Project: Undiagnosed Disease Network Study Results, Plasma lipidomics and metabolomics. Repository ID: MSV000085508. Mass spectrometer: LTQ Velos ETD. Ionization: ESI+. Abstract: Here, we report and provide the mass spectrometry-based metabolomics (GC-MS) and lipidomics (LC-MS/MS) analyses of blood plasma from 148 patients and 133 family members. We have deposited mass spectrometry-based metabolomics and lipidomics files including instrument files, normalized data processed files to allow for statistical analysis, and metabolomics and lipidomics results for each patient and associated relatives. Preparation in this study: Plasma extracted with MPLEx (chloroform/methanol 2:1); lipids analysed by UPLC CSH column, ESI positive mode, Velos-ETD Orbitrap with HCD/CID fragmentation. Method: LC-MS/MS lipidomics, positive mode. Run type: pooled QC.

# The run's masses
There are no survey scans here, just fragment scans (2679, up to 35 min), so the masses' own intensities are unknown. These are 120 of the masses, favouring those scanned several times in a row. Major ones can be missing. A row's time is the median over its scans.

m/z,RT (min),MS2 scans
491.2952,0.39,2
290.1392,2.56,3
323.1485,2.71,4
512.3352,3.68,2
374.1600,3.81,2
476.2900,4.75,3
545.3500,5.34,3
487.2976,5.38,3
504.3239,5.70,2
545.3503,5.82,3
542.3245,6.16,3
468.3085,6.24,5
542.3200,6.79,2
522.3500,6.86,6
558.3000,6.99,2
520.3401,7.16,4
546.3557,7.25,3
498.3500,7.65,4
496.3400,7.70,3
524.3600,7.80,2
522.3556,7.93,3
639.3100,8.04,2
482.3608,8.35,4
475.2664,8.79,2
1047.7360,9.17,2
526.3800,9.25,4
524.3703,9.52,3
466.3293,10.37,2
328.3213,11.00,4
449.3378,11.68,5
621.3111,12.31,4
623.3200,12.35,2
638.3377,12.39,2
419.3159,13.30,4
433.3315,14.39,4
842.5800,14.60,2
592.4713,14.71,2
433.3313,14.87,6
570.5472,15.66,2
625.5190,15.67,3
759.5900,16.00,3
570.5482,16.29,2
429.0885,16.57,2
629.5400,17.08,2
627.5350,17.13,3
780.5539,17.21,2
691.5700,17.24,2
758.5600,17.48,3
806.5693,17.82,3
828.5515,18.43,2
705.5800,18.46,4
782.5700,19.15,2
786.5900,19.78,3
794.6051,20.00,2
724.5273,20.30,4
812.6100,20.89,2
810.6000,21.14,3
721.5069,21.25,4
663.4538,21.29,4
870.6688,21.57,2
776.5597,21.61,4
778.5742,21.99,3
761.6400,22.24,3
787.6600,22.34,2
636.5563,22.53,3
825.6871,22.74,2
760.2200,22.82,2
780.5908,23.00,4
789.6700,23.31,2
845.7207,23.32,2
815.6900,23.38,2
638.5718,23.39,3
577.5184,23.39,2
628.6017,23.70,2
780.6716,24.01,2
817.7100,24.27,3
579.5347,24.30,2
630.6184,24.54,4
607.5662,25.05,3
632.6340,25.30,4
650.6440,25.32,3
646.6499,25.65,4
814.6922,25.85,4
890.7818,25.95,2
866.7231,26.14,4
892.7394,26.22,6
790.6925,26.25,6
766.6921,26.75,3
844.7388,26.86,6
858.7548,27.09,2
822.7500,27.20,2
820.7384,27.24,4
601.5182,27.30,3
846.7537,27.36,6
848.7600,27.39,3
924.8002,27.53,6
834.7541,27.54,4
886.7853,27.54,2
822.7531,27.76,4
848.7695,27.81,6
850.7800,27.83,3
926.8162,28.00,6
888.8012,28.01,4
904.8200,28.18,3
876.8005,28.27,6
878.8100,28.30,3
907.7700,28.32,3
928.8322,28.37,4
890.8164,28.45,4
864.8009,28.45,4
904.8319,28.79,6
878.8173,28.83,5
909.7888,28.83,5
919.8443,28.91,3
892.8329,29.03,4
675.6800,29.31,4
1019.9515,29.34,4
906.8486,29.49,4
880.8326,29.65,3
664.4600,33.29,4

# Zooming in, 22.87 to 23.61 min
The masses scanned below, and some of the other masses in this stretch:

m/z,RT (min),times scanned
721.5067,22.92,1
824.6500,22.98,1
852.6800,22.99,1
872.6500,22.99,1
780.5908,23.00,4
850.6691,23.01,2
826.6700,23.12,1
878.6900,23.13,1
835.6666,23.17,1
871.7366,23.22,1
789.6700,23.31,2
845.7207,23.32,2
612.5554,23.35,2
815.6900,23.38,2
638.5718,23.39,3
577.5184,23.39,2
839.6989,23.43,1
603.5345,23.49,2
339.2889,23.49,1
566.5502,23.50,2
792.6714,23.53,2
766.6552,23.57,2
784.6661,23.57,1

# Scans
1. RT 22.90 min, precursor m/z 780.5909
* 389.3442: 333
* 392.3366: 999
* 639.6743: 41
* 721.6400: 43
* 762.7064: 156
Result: Tentative composition C45H83NO7P+. This scan alone may not settle the call.

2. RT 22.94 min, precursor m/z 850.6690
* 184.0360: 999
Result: Tentative composition C50H93NO7P+.

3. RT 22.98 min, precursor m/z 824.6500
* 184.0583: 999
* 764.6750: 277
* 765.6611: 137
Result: Tentative composition C48H91NO7P+. This scan alone may not settle the call.

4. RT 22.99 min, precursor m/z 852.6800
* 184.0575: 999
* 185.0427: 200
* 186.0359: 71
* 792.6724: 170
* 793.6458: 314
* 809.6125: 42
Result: Tentative composition C50H95NO7P+. This scan alone may not settle the call.

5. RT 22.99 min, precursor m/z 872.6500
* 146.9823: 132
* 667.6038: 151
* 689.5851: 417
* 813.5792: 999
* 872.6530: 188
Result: Likely formula C50H92NO7P ([M+Na]+, ion C50H92NNaO7P+). Class: Glycerophospholipids.
Assigned peaks:
- 146.9823: C2H5NaO4P+
- 667.6038: C45H79O3+
- 813.5792: C47H83NaO7P+ loss of C3H9N
- 872.6530: C50H92NNaO7P+ precursor

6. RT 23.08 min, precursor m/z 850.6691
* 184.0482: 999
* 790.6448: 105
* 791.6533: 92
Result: Comes out with scan 5, and the two masses fit one molecule, C50H92NO7P, as [M+Na]+ there and [M+H]+ here. That would make the ion C50H93NO7P+.

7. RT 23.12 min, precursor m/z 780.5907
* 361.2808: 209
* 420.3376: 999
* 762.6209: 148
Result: Tentative composition C45H83NO7P+. Class: Glycerophospholipids.

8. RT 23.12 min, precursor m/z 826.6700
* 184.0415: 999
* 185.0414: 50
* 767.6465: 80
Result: Tentative composition C48H93NO7P+. This scan alone may not settle the call. Some main peaks are unassigned, so the spectrum may be mixed.

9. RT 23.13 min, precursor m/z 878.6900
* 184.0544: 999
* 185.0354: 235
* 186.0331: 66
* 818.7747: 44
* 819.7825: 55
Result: Tentative composition C52H95NO7P+. The selected precursor is its M+2 isotope peak.

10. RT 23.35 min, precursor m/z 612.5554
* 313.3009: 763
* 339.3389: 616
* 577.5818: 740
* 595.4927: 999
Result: Tentative composition C37H74NO5+. This scan alone may not settle the call. Some main peaks are unassigned, so the spectrum may be mixed.

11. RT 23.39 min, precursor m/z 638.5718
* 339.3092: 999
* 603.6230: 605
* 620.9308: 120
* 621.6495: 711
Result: Tentative composition C39H76NO5+. This scan alone may not settle the call. Some main peaks are unassigned, so the spectrum may be mixed.

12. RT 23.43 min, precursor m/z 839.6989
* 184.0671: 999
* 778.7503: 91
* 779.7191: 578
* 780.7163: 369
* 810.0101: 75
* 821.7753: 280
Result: Tentative composition C49H96N2O6P+. This scan alone may not settle the call.

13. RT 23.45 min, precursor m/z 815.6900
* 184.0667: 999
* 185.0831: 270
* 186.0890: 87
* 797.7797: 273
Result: Tentative composition C47H94N2O6P+. The selected precursor is its M+2 isotope peak.

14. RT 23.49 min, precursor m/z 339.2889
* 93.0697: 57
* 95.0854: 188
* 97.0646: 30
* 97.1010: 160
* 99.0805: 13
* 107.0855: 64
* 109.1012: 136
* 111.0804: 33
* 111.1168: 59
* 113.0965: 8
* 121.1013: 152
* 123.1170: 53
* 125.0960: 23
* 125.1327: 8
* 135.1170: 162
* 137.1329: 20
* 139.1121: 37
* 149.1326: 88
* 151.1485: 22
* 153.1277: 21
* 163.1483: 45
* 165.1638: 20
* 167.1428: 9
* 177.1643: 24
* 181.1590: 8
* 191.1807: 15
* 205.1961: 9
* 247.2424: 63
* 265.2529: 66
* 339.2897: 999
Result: Likely formula C21H40O4 ([M+H-H2O]+, ion C21H39O3+).
Assigned peaks:
- 93.0697: C7H9+
- 95.0854: C7H11+
- 97.0646: C6H9O+
- 97.1010: C7H13+
- 99.0805: C6H11O+
- 107.0855: C8H11+
- 109.1012: C8H13+
- 111.0804: C7H11O+
- 111.1168: C8H15+
- 113.0965: C7H13O+
- 121.1013: C9H13+
- 123.1170: C9H15+
- 125.0960: C8H13O+
- 125.1327: C9H17+
- 135.1170: C10H15+
- 137.1329: C10H17+
- 139.1121: C9H15O+
- 149.1326: C11H17+
- 151.1485: C11H19+
- 153.1277: C10H17O+
- 163.1483: C12H19+
- 165.1638: C12H21+
- 167.1428: C11H19O+
- 177.1643: C13H21+
- 181.1590: C12H21O+
- 205.1961: C15H25+
- 247.2424: C18H31+ loss of C3H8O3
- 265.2529: C18H33O+ loss of C3H6O2
- 339.2897: C21H39O3+ precursor

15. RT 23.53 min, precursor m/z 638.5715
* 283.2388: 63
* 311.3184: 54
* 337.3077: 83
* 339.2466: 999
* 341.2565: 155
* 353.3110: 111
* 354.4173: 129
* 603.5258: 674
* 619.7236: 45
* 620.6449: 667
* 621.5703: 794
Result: Tentative composition C39H76NO5+.

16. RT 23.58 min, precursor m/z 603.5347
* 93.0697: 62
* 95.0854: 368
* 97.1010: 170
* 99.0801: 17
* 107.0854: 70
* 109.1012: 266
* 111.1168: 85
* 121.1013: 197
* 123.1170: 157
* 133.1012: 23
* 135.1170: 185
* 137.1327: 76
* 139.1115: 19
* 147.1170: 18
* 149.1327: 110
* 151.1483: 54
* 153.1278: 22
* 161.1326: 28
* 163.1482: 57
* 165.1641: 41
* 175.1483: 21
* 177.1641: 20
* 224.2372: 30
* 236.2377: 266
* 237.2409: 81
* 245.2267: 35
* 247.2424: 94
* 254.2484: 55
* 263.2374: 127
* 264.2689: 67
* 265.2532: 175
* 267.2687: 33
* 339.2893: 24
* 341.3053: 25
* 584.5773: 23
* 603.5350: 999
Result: Likely formula C39H72O5 ([M+H-H2O]+, ion C39H71O4+). Class: Glycerolipids.
Assigned peaks:
- 93.0697: C7H9+
- 95.0854: C7H11+
- 97.1010: C7H13+
- 99.0801: C6H11O+
- 107.0854: C8H11+
- 109.1012: C8H13+
- 111.1168: C8H15+
- 121.1013: C9H13+
- 123.1170: C9H15+
- 133.1012: C10H13+
- 135.1170: C10H15+
- 137.1327: C10H17+
- 139.1115: C9H15O+
- 147.1170: C11H15+
- 149.1327: C11H17+
- 151.1483: C11H19+
- 153.1278: C10H17O+
- 161.1326: C12H17+
- 163.1482: C12H19+
- 165.1641: C12H21+
- 175.1483: C13H19+
- 177.1641: C13H21+
- 245.2267: C18H29+
- 247.2424: C18H31+
- 263.2374: C18H31O+
- 265.2532: C18H33O+
- 267.2687: C18H35O+
- 339.2893: C21H39O3+
- 341.3053: C21H41O3+
- 603.5350: C39H71O4+ precursor

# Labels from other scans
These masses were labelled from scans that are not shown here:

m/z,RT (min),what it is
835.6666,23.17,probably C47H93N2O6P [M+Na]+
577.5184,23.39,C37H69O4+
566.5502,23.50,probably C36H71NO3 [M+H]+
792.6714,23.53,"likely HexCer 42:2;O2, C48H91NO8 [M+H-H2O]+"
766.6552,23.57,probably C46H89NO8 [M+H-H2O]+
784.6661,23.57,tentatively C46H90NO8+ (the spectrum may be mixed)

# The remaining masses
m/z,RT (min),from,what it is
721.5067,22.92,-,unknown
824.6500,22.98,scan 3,tentatively C48H91NO7P+
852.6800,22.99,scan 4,tentatively C50H95NO7P+
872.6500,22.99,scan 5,probably C50H92NO7P [M+Na]+
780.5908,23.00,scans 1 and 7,tentatively C45H83NO7P+
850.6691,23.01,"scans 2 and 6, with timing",probably [M+H]+ of the molecule that gives 872.6500 (C50H92NO7P)
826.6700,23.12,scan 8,tentatively C48H93NO7P+ (the spectrum may be mixed)
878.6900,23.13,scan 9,perhaps an isotope peak of C52H95NO7P+
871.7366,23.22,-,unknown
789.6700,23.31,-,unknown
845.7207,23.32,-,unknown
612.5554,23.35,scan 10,tentatively C37H74NO5+ (the spectrum may be mixed)
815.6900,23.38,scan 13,perhaps an isotope peak of C47H94N2O6P+
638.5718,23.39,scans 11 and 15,tentatively C39H76NO5+ (the spectrum may be mixed)
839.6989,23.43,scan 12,tentatively C49H96N2O6P+
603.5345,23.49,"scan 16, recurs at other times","probably C39H72O5 [M+H-H2O]+ (perhaps background, or a peak's tail)"
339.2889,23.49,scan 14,probably C21H40O4 [M+H-H2O]+

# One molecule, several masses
- At 22.99 min, 2 masses probably come from one molecule, C50H92NO7P: 872.6500 [M+Na]+ and 850.6691 [M+H]+.